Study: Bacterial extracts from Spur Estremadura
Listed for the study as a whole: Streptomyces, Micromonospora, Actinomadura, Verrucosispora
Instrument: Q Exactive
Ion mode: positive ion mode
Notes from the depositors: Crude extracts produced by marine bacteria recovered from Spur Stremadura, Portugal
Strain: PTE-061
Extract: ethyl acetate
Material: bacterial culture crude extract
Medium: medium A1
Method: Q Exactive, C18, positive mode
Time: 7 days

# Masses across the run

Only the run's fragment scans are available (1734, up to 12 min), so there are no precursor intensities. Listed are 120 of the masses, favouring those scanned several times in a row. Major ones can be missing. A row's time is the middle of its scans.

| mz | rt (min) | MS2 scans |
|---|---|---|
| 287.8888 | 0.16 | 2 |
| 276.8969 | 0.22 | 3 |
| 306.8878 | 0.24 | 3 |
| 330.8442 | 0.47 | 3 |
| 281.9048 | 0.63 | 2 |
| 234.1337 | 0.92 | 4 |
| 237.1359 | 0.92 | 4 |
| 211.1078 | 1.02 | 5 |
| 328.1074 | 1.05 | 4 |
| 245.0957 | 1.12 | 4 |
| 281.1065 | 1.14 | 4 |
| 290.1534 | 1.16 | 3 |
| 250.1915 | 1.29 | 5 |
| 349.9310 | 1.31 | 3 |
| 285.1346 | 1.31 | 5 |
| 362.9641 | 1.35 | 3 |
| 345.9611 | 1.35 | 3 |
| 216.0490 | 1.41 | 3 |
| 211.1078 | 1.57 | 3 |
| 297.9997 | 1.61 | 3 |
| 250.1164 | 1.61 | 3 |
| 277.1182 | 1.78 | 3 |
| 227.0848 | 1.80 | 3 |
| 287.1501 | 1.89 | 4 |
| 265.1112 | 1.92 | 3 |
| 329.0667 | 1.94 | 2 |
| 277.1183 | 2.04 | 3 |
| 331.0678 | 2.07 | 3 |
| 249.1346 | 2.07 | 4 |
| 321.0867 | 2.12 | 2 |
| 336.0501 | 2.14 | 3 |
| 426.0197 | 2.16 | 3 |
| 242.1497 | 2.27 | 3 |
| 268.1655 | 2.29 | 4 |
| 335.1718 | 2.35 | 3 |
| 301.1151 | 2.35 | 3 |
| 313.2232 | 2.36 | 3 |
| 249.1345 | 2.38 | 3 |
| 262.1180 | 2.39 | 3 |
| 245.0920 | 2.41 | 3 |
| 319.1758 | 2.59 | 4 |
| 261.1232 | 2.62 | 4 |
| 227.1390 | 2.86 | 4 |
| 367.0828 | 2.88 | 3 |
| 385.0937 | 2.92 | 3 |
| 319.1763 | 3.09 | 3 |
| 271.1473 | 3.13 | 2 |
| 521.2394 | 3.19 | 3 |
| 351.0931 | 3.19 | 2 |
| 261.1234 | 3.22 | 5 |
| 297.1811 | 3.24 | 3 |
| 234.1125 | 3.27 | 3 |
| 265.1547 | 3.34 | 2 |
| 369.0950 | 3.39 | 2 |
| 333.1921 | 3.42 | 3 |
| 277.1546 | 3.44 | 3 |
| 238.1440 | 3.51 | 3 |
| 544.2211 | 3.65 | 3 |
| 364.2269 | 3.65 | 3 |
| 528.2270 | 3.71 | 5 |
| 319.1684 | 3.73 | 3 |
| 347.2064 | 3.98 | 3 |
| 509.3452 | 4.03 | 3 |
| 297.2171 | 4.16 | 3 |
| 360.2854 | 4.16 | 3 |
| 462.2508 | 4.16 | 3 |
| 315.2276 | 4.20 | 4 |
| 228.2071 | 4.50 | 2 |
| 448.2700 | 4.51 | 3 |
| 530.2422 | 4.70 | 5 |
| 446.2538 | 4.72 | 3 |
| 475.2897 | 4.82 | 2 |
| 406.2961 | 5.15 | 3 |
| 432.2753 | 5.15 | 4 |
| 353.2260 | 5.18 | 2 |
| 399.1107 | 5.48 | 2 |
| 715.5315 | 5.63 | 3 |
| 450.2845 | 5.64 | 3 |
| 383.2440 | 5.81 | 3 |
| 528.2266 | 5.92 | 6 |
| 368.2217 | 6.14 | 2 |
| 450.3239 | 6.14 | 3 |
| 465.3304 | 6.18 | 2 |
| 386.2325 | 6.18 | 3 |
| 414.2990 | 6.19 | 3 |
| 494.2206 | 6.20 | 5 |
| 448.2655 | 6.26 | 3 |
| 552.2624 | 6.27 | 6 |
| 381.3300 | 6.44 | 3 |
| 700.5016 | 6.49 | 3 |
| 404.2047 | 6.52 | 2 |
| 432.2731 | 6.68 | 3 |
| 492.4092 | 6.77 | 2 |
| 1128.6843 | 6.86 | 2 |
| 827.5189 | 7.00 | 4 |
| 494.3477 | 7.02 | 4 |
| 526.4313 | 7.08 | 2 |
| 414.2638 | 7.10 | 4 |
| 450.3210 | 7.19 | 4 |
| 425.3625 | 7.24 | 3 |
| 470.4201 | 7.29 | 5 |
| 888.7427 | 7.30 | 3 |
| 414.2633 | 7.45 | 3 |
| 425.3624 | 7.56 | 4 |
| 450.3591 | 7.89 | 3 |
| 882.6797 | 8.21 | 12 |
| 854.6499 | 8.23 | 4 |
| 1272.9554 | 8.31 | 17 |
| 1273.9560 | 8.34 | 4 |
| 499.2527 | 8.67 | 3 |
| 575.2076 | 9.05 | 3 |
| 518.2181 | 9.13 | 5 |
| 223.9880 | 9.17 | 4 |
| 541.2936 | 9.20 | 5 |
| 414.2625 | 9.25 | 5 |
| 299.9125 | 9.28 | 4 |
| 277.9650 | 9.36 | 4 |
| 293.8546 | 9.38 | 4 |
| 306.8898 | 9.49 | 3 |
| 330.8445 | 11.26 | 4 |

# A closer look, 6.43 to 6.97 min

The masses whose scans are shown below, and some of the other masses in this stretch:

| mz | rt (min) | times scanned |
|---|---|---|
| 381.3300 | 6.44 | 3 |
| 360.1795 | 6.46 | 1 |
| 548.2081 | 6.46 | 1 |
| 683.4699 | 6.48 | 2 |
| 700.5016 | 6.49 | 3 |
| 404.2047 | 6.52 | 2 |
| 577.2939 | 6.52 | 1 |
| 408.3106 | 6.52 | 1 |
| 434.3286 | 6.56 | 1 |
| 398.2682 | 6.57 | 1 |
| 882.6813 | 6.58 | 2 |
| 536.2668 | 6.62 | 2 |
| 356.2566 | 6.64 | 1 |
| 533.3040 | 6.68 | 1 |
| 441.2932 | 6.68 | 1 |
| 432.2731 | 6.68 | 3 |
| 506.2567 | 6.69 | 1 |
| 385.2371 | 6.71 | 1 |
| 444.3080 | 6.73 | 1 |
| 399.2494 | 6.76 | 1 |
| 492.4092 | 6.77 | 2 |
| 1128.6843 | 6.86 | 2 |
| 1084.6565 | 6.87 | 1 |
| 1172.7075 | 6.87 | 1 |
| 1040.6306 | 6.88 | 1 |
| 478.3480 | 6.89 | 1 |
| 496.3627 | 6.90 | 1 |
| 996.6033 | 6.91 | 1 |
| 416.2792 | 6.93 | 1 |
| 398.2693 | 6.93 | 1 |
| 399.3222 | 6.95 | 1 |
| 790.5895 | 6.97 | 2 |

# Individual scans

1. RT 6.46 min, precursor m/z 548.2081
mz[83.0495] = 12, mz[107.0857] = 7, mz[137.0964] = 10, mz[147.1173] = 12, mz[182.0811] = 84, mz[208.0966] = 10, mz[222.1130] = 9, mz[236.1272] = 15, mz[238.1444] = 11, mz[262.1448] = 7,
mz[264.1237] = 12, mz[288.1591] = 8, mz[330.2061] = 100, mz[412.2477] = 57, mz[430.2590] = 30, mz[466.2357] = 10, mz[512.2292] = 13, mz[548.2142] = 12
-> By mass alone: 147.1173 C11H15+, 137.0964 C9H13O+, 107.0857 C8H11+, 83.0495 C5H7O+. No formula scored well. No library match.

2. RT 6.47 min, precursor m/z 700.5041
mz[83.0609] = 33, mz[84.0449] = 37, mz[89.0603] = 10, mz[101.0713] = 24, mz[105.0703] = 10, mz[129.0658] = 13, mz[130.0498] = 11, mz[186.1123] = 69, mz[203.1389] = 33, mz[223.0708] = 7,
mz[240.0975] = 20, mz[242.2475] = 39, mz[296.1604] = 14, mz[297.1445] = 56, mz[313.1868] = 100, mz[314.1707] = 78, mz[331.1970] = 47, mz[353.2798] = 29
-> By mass alone: 130.0498 C5H8NO3+, 129.0658 C5H9N2O2+, 105.0703 C8H9+, 101.0713 C4H9N2O+, 89.0603 C4H9O2+, 84.0449 C4H6NO+, 83.0609 C4H7N2+. Possible markers: 84.0449 (glutamate or glutamine fragment). No formula scored well. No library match.

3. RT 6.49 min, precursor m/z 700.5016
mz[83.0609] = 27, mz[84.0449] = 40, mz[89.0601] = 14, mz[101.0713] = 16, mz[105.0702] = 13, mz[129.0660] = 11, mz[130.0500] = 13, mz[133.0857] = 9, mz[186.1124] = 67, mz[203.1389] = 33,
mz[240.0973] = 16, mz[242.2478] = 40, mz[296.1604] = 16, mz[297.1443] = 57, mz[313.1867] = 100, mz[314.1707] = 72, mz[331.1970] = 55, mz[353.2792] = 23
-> By mass alone: 130.0500 C5H8NO3+, 129.0660 C5H9N2O2+, 105.0702 C8H9+, 101.0713 C4H9N2O+, 89.0601 C4H9O2+, 84.0449 C4H6NO+, 83.0609 C4H7N2+. Possible markers: 84.0449 (glutamate or glutamine fragment). No formula scored well. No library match.

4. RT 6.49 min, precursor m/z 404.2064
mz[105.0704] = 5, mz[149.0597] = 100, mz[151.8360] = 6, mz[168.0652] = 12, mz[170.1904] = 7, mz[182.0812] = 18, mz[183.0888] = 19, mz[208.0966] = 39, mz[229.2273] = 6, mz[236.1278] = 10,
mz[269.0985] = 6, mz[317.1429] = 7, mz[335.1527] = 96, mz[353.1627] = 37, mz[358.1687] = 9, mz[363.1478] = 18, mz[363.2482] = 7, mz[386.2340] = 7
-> Ion formula probably C22H30NO6+.
Peak formulas, by exact mass: 105.0704: C8H9+ | 149.0597: C9H9O2+ | 168.0652: C8H10NO3+ | 170.1904: C11H24N+ | 182.0812: C9H12NO3+ | 183.0888: C9H13NO3+• | 208.0966: C11H14NO3+ | 236.1278: C13H18NO3+ | 335.1527: C21H21NO3+• | 353.1627: C21H23NO4+•

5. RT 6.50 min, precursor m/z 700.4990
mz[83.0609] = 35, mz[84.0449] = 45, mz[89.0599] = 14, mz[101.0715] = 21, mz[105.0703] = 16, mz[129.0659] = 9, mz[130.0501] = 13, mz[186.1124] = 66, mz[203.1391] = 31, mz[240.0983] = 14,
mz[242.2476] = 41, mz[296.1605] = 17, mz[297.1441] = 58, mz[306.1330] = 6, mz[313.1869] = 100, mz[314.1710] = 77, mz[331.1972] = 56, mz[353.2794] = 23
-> By mass alone: 130.0501 C5H8NO3+, 129.0659 C5H9N2O2+, 105.0703 C8H9+, 101.0715 C4H9N2O+, 89.0599 C4H9O2+, 84.0449 C4H6NO+, 83.0609 C4H7N2+. Possible markers: 84.0449 (glutamate or glutamine fragment). No formula scored well. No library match.

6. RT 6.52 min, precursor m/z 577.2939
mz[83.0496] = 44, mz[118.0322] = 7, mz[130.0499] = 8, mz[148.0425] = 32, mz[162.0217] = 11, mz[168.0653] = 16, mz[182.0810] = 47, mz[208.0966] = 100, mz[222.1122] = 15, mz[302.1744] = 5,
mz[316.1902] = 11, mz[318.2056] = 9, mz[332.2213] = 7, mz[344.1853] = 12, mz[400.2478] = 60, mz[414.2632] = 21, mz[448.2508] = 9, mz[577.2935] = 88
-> Ion formula probably C30H45N2O7S+.
Peak formulas, by exact mass: 83.0496: C5H7O+ | 118.0322: C4H8NOS+ | 130.0499: C5H8NO3+ | 148.0425: C5H10NO2S+ | 162.0217: C5H8NO3S+ | 168.0653: C8H10NO3+ | 182.0810: C9H12NO3+ | 208.0966: C11H14NO3+ | 222.1122: C12H16NO3+ | 302.1744: C18H24NO3+ | 316.1902: C19H26NO3+ | 318.2056: C19H28NO3+ | 332.2213: C20H30NO3+ | 344.1853: C20H26NO4+ | 400.2478: C24H34NO4+ | 414.2632: C25H36NO4+ | 448.2508: C25H38NO4S+ | 577.2935: precursor

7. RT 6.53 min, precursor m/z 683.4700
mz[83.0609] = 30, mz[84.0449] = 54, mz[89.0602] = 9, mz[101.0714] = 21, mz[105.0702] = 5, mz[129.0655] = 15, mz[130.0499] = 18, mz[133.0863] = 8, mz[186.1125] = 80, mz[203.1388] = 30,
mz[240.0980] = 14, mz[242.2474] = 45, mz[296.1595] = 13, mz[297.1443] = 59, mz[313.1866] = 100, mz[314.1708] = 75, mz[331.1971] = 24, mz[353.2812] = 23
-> Ion formula probably C34H63N6O8+.
Peak formulas, by exact mass: 83.0609: C4H7N2+ | 84.0449: C4H6NO+ | 101.0714: C4H9N2O+ | 105.0702: C8H9+ | 129.0655: C5H9N2O2+ | 130.0499: C5H8NO3+ | 186.1125: C9H16NO3+ | 203.1388: C9H19N2O3+ | 240.0980: C10H14N3O4+ | 242.2474: C15H32NO+ | 297.1443: C14H21N2O5+ | 314.1708: C14H24N3O5+ | 331.1971: C14H27N4O5+ | 353.2812: C20H37N2O3+

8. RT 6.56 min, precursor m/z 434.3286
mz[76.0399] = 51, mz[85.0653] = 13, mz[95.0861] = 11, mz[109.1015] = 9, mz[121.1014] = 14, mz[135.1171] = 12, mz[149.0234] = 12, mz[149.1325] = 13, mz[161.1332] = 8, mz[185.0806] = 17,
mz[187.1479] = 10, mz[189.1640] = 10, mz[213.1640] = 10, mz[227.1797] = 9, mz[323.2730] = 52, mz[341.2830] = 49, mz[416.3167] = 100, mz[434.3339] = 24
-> Level 2: Glycolithocholic acid | C26H43NO4 | [M+H]+ | CC(CCC(=O)NCC(=O)O)C1CCC2C3CCC4CC(O)CCC4(C)C3CCC12C. Compound class: Lipids and lipid-like molecules > Steroids and steroid derivatives.
Peak formulas, by exact mass: 76.0399: C2H6NO2+ | 85.0653: C5H9O+ | 95.0861: C7H11+ | 109.1015: C8H13+ | 121.1014: C9H13+ | 135.1171: C10H15+ | 149.1325: C11H17+ | 161.1332: C12H17+ | 187.1479: C14H19+ | 189.1640: C14H21+ | 213.1640: C16H21+ | 227.1797: C17H23+ | 323.2730: C24H35+ | 341.2830: C24H37O+ loss of C2H7NO3 | 416.3167: C26H42NO3+ loss of H2O

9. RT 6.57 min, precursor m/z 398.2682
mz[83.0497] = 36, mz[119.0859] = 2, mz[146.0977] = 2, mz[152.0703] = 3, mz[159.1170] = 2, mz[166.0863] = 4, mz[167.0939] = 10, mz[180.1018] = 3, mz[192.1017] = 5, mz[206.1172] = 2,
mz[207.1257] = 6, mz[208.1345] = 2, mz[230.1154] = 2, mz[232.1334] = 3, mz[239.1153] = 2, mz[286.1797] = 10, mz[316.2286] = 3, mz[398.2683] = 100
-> Candidate ion formulas, none certain: C25H36NO3+, score 0.78. Top candidate: [M+H]+ of C25H35NO3. Assuming C25H36NO3+: peaks explained: 316.2286 C20H30NO2+, 286.1797 C18H24NO2+, 232.1334 C14H18NO2+, 206.1172 C12H16NO2+, 192.1017 C11H14NO2+, 180.1018 C10H14NO2+, 166.0863 C9H12NO2+, 159.1170 C12H15+, 152.0703 C8H10NO2+, 119.0859 C9H11+, 83.0497 C5H7O+. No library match.

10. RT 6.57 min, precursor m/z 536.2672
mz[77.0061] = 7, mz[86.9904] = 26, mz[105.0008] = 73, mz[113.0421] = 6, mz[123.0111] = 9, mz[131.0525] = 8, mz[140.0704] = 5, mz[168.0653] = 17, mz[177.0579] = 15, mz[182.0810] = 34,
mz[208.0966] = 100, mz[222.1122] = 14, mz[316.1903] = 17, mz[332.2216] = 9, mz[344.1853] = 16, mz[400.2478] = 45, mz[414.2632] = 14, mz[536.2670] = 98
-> Likely formula C28H41NO7S ([M+H]+, ion C28H42NO7S+). Class: Prenol lipids.
Peak formulas, by exact mass: 77.0061: C2H5OS+ | 86.9904: C3H3OS+ | 105.0008: C3H5O2S+ | 113.0421: C6H9S+ | 123.0111: C3H7O3S+ | 131.0525: C6H11OS+ | 140.0704: C7H10NO2+ | 168.0653: C8H10NO3+ | 177.0579: C7H13O3S+ | 182.0810: C9H12NO3+ | 208.0966: C11H14NO3+ | 222.1122: C12H16NO3+ | 316.1903: C19H26NO3+ | 332.2216: C20H30NO3+ | 344.1853: C20H26NO4+ | 400.2478: C24H34NO4+ | 414.2632: C25H36NO4+ | 536.2670: precursor

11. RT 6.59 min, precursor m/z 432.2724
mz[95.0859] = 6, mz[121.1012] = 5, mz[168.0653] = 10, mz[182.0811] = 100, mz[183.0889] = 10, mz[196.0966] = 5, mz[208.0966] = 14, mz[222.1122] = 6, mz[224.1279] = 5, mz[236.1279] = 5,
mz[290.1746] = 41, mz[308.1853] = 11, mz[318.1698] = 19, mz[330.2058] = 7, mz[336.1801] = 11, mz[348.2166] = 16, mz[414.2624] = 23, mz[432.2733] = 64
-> Likely formula C25H37NO5 ([M+H]+, ion C25H38NO5+).
Peak formulas, by exact mass: 95.0859: C7H11+ | 121.1012: C9H13+ | 168.0653: C8H10NO3+ | 182.0811: C9H12NO3+ | 196.0966: C10H14NO3+ | 208.0966: C11H14NO3+ | 222.1122: C12H16NO3+ | 224.1279: C12H18NO3+ | 236.1279: C13H18NO3+ | 290.1746: C17H24NO3+ | 308.1853: C17H26NO4+ | 318.1698: C18H24NO4+ | 330.2058: C20H28NO3+ | 336.1801: C18H26NO5+ loss of C7H12 | 348.2166: C20H30NO4+ loss of C5H8O | 432.2733: precursor

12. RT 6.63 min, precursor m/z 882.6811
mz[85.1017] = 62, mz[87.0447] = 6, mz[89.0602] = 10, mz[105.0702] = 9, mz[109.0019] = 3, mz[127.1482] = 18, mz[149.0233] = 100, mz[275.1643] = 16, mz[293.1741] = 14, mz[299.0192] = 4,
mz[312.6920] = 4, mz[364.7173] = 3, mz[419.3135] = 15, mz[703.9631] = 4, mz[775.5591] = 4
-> By mass alone: 127.1482 C9H19+, 105.0702 C8H9+, 89.0602 C4H9O2+, 87.0447 C4H7O2+, 85.1017 C6H13+. No formula scored well. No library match.

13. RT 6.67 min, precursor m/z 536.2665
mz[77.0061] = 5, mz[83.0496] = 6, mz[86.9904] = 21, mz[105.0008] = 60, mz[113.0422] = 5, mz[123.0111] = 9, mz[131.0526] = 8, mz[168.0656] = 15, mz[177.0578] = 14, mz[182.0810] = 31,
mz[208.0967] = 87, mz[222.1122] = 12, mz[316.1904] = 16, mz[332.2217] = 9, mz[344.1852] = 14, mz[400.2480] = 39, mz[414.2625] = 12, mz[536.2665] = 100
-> Likely formula C28H41NO7S ([M+H]+, ion C28H42NO7S+). Class: Prenol lipids.
Peak formulas, by exact mass: 77.0061: C2H5OS+ | 83.0496: C5H7O+ | 86.9904: C3H3OS+ | 105.0008: C3H5O2S+ | 113.0422: C6H9S+ | 123.0111: C3H7O3S+ | 131.0526: C6H11OS+ | 168.0656: C8H10NO3+ | 177.0578: C7H13O3S+ | 182.0810: C9H12NO3+ | 208.0967: C11H14NO3+ | 222.1122: C12H16NO3+ | 316.1904: C19H26NO3+ | 332.2217: C20H30NO3+ | 344.1852: C20H26NO4+ | 400.2480: C24H34NO4+ | 414.2625: C25H36NO4+ | 536.2665: precursor

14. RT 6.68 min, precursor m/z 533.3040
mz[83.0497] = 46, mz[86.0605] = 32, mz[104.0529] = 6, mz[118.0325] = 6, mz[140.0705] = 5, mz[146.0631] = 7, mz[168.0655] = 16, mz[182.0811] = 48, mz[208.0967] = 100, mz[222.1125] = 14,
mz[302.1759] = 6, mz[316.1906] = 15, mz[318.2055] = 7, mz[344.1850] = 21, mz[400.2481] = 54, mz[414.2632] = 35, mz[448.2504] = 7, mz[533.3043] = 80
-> Candidate ion formulas, none certain: C29H45N2O5S+, score 0.61. Assuming C29H45N2O5S+: fragments: 448.2504 C25H38NO4S+, 414.2632 C25H36NO4+, 400.2481 C24H34NO4+, 344.1850 C20H26NO4+, 318.2055 C19H28NO3+, 316.1906 C19H26NO3+, 302.1759 C18H24NO3+, 222.1125 C12H16NO3+, 208.0967 C11H14NO3+, 182.0811 C9H12NO3+, 168.0655 C8H10NO3+, 146.0631 C6H12NOS+, 140.0705 C7H10NO2+, 118.0325 C4H8NOS+, 104.0529 C4H10NS+, 86.0605 C4H8NO+, 83.0497 C5H7O+. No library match.

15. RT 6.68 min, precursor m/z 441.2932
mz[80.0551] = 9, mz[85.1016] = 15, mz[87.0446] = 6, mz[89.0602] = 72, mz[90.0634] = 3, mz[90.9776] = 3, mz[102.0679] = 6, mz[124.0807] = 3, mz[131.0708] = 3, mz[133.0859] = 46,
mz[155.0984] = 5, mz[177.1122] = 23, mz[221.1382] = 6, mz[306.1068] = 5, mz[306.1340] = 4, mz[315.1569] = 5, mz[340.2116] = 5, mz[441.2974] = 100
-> By mass alone: 133.0859 C6H13O3+, 89.0602 C4H9O2+, 87.0446 C4H7O2+, 85.1016 C6H13+. Possible markers: 133.0859 (polyethylene glycol unit), 89.0602 (polyethylene glycol unit). No formula scored well. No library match.

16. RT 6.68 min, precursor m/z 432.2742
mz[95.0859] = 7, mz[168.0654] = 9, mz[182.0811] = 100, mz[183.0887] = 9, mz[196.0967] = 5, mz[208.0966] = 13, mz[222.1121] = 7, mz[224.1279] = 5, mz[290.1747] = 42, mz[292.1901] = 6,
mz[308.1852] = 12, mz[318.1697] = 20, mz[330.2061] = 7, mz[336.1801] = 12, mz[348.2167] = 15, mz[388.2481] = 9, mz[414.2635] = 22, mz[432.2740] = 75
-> Likely formula C25H37NO5 ([M+H]+, ion C25H38NO5+).
Peak formulas, by exact mass: 95.0859: C7H11+ | 168.0654: C8H10NO3+ | 182.0811: C9H12NO3+ | 196.0967: C10H14NO3+ | 208.0966: C11H14NO3+ | 222.1121: C12H16NO3+ | 224.1279: C12H18NO3+ | 290.1747: C17H24NO3+ | 292.1901: C17H26NO3+ | 308.1852: C17H26NO4+ | 318.1697: C18H24NO4+ | 330.2061: C20H28NO3+ | 336.1801: C18H26NO5+ loss of C7H12 | 348.2167: C20H30NO4+ loss of C5H8O | 388.2481: C23H34NO4+ loss of C2H4O | 414.2635: C25H36NO4+ loss of H2O | 432.2740: precursor

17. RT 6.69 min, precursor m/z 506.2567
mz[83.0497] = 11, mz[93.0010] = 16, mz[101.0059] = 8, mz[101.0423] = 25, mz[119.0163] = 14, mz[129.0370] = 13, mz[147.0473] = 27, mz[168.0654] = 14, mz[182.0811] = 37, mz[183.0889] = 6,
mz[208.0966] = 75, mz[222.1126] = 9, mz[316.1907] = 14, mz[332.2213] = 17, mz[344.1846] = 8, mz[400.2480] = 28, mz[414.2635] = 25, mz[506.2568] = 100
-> Candidate ion formulas, none certain: C27H40NO6S+, score 0.84. Top candidate: [M+H]+ of C27H39NO6S. Assuming C27H40NO6S+: assigned product ions: 414.2635 C25H36NO4+, 400.2480 C24H34NO4+, 344.1846 C20H26NO4+, 332.2213 C20H30NO3+, 316.1907 C19H26NO3+, 222.1126 C12H16NO3+, 208.0966 C11H14NO3+, 182.0811 C9H12NO3+, 168.0654 C8H10NO3+, 147.0473 C6H11O2S+, 129.0370 C6H9OS+, 119.0163 C4H7O2S+, 101.0423 C5H9S+, 101.0059 C4H5OS+, 93.0010 C2H5O2S+, 83.0497 C5H7O+. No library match.

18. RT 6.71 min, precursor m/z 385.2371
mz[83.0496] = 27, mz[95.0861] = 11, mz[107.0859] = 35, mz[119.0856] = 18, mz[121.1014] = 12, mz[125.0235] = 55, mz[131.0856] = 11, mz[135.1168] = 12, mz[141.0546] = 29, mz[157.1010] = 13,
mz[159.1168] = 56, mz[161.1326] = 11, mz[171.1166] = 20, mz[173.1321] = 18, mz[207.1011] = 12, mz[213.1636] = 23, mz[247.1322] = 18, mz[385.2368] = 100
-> Ion formula C24H33O4+; adduct and structure open.
Peak formulas, by exact mass: 83.0496: C5H7O+ | 95.0861: C7H11+ | 107.0859: C8H11+ | 119.0856: C9H11+ | 121.1014: C9H13+ | 125.0235: C6H5O3+ | 131.0856: C10H11+ | 135.1168: C10H15+ | 141.0546: C7H9O3+ | 157.1010: C12H13+ | 159.1168: C12H15+ | 161.1326: C12H17+ | 171.1166: C13H15+ | 173.1321: C13H17+ | 207.1011: C12H15O3+ | 213.1636: C16H21+ | 247.1322: C15H19O3+ | 385.2368: precursor

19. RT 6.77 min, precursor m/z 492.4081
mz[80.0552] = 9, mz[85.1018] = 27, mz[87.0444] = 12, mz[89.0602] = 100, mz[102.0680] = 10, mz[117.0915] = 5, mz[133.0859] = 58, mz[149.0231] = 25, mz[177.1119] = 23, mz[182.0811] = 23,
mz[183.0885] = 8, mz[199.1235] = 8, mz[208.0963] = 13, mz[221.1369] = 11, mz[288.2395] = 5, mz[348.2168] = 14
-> By mass alone: 133.0859 C6H13O3+, 117.0915 C6H13O2+, 89.0602 C4H9O2+, 87.0444 C4H7O2+, 85.1018 C6H13+. Possible markers: 133.0859 (polyethylene glycol unit), 89.0602 (polyethylene glycol unit). No formula scored well. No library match.

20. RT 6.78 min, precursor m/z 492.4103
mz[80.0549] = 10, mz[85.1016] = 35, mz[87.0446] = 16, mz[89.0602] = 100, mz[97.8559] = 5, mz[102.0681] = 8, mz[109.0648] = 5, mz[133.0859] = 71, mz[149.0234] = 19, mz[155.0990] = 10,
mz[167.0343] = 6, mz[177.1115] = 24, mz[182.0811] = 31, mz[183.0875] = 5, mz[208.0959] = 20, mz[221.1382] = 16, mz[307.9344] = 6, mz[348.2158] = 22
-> By mass alone: 133.0859 C6H13O3+, 89.0602 C4H9O2+, 87.0446 C4H7O2+, 85.1016 C6H13+. Possible markers: 133.0859 (polyethylene glycol unit), 89.0602 (polyethylene glycol unit). No formula scored well. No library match.

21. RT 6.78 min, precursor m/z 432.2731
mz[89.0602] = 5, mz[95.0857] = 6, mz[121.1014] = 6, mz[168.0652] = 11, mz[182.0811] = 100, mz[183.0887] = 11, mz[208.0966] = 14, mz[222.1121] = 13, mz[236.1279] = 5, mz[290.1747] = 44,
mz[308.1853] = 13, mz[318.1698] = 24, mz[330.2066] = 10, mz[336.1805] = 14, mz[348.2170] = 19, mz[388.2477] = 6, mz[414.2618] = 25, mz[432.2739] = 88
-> Likely formula C25H37NO5 ([M+H]+, ion C25H38NO5+).
Peak formulas, by exact mass: 95.0857: C7H11+ | 121.1014: C9H13+ | 168.0652: C8H10NO3+ | 182.0811: C9H12NO3+ | 183.0887: C9H13NO3+• | 208.0966: C11H14NO3+ | 222.1121: C12H16NO3+ | 236.1279: C13H18NO3+ | 290.1747: C17H24NO3+ | 308.1853: C17H26NO4+ | 318.1698: C18H24NO4+ | 330.2066: C20H28NO3+ | 336.1805: C18H26NO5+ loss of C7H12 | 348.2170: C20H30NO4+ loss of C5H8O | 388.2477: C23H34NO4+ loss of C2H4O | 432.2739: precursor

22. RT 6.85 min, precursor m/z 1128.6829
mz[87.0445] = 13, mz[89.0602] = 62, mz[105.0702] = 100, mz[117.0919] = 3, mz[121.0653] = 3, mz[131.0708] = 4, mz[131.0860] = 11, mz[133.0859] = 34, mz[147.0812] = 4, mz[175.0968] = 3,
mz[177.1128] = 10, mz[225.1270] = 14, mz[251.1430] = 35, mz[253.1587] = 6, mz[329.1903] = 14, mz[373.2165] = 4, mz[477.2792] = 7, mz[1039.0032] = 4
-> By mass alone: 133.0859 C6H13O3+, 131.0860 C10H11+, 105.0702 C8H9+, 89.0602 C4H9O2+, 87.0445 C4H7O2+. Possible markers: 133.0859 (polyethylene glycol unit), 89.0602 (polyethylene glycol unit). No formula scored well. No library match.

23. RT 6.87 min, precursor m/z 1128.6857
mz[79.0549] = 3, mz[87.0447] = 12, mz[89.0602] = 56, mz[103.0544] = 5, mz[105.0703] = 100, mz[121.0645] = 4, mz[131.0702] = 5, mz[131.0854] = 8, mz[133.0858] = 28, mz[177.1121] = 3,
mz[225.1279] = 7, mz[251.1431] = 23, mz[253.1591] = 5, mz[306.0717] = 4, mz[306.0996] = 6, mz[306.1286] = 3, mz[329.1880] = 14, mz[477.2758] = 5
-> By mass alone: 133.0858 C6H13O3+, 131.0854 C10H11+, 105.0703 C8H9+, 89.0602 C4H9O2+, 87.0447 C4H7O2+. Possible markers: 133.0858 (polyethylene glycol unit), 89.0602 (polyethylene glycol unit). No formula scored well. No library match.

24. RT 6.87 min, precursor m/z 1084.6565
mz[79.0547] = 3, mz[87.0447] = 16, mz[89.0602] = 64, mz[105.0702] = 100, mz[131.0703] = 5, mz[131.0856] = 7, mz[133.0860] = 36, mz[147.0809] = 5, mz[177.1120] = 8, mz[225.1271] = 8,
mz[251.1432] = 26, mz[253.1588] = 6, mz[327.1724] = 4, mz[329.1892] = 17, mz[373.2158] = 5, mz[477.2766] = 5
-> By mass alone: 133.0860 C6H13O3+, 131.0856 C10H11+, 131.0703 C6H11O3+, 105.0702 C8H9+, 89.0602 C4H9O2+, 87.0447 C4H7O2+. Possible markers: 133.0860 (polyethylene glycol unit), 89.0602 (polyethylene glycol unit). No formula scored well. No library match.

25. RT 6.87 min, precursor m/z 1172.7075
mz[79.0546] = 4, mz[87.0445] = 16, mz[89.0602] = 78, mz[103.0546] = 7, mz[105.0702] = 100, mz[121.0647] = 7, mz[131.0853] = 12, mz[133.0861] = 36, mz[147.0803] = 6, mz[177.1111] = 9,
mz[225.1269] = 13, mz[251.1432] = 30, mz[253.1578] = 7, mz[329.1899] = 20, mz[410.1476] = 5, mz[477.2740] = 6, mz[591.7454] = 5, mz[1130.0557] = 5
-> By mass alone: 133.0861 C6H13O3+, 131.0853 C10H11+, 121.0647 C8H9O+, 105.0702 C8H9+, 103.0546 C8H7+, 89.0602 C4H9O2+, 87.0445 C4H7O2+. Possible markers: 133.0861 (polyethylene glycol unit), 89.0602 (polyethylene glycol unit). No formula scored well. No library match.

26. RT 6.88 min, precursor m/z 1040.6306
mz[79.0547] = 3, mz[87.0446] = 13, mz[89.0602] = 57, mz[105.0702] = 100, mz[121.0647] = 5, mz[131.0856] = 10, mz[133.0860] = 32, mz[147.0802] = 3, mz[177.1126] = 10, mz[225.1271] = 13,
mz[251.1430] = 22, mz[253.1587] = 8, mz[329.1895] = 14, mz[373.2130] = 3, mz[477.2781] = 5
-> By mass alone: 133.0860 C6H13O3+, 131.0856 C10H11+, 105.0702 C8H9+, 89.0602 C4H9O2+, 87.0446 C4H7O2+. Possible markers: 133.0860 (polyethylene glycol unit), 89.0602 (polyethylene glycol unit). No formula scored well. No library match.

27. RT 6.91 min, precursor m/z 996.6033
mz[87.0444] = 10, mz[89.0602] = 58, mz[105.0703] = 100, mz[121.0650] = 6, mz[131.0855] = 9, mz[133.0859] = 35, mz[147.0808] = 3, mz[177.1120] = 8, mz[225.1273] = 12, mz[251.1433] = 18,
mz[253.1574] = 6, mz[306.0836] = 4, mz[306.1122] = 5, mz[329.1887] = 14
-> By mass alone: 133.0859 C6H13O3+, 131.0855 C10H11+, 121.0650 C8H9O+, 105.0703 C8H9+, 89.0602 C4H9O2+, 87.0444 C4H7O2+. Possible markers: 133.0859 (polyethylene glycol unit), 89.0602 (polyethylene glycol unit). No formula scored well. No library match.

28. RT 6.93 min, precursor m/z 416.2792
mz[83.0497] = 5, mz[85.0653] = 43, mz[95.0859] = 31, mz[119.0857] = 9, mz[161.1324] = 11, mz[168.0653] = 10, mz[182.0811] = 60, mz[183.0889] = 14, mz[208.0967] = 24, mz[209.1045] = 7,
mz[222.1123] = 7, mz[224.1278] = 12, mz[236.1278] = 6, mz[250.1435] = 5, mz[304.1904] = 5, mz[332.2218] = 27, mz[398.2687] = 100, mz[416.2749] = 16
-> C25H37NO4, [M+H]+: Piericidin-A1-CD or an isomer (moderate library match). CC=C(C)C(O)C(C)C=C(C)C=CCC(C)=CCc1[nH]c(OC)c(OC)c(=O)c1C. Compound class: Lipids and lipid-like molecules / Prenol lipids.
Peak formulas, by exact mass: 119.0857: C9H11+ | 161.1324: C12H17+ | 168.0653: C8H10NO3+ | 182.0811: C9H12NO3+ | 208.0967: C11H14NO3+ | 222.1123: C12H16NO3+ | 224.1278: C12H18NO3+ | 236.1278: C13H18NO3+ | 250.1435: C14H20NO3+ | 304.1904: C18H26NO3+ | 332.2218: C20H30NO3+ loss of C5H8O | 398.2687: C25H36NO3+ loss of H2O | 416.2749: precursor

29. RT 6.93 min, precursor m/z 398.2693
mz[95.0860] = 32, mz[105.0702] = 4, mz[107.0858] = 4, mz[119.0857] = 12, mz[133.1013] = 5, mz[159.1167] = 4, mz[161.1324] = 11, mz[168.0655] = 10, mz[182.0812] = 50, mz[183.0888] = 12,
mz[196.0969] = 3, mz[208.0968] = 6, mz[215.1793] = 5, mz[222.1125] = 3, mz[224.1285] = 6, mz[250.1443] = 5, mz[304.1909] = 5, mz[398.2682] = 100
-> Comes out with scan 28, and together they fit one molecule, C25H37NO4, as [M+H]+ there and [M+H-H2O]+ here. So this ion is probably C25H36NO3+.
Peak formulas, by exact mass: 95.0860: C7H11+ | 105.0702: C8H9+ | 107.0858: C8H11+ | 119.0857: C9H11+ | 133.1013: C10H13+ | 159.1167: C12H15+ | 161.1324: C12H17+ | 168.0655: C8H10NO3+ | 182.0812: C9H12NO3+ | 183.0888: C9H13NO3+• | 196.0969: C10H14NO3+ | 208.0968: C11H14NO3+ | 215.1793: C16H23+ | 222.1125: C12H16NO3+ | 224.1285: C12H18NO3+ | 250.1443: C14H20NO3+ | 304.1909: C18H26NO3+ loss of C7H10 | 398.2682: precursor

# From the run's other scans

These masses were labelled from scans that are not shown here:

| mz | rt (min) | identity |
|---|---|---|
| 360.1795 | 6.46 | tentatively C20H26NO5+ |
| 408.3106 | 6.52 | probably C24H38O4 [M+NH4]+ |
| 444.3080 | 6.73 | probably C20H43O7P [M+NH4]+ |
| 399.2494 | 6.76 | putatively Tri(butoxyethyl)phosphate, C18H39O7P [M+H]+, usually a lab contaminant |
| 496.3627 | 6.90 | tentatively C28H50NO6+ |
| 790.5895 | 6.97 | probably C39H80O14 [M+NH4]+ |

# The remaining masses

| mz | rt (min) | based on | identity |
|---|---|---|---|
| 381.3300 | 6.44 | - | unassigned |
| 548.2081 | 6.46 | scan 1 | unassigned |
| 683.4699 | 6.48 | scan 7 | tentatively C34H63N6O8+ |
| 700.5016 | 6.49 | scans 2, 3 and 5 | unassigned |
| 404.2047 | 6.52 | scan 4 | tentatively C22H30NO6+ |
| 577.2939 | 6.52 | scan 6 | tentatively C30H45N2O7S+ |
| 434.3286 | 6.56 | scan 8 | putatively Glycolithocholic acid, C26H43NO4 [M+H]+ |
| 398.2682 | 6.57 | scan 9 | unassigned |
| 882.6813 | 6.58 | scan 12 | unassigned |
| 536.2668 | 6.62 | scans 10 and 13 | probably C28H41NO7S [M+H]+ |
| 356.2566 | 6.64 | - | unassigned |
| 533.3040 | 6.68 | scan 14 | unassigned |
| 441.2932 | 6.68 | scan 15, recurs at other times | unassigned (perhaps background, or a peak's tail) |
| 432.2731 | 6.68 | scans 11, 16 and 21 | probably C25H37NO5 [M+H]+ |
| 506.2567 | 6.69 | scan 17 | unassigned |
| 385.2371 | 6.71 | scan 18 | C24H33O4+ |
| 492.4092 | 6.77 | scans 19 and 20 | unassigned |
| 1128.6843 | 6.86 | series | likely a PEG-type polymer or detergent, one of a series with steps of C2H4O |
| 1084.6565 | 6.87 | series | likely a PEG-type polymer or detergent, one of a series with steps of C2H4O |
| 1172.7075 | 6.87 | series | likely a PEG-type polymer or detergent, one of a series with steps of C2H4O |
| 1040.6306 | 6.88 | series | likely a PEG-type polymer or detergent, one of a series with steps of C2H4O |
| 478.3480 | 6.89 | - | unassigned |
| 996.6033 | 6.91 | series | likely a PEG-type polymer or detergent, one of a series with steps of C2H4O |
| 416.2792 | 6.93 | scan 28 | tentatively Piericidin-A1-CD or an isomer, C25H37NO4 [M+H]+ |
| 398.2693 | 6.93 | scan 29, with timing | probably [M+H-H2O]+ of the molecule that gives 416.2792 (tentatively Piericidin-A1-CD or an isomer) |
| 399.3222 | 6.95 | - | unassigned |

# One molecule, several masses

- At 6.93 min, 2 masses probably come from one molecule, tentatively Piericidin-A1-CD or an isomer (C25H37NO4): 416.2792 [M+H]+ and 398.2693 [M+H-H2O]+.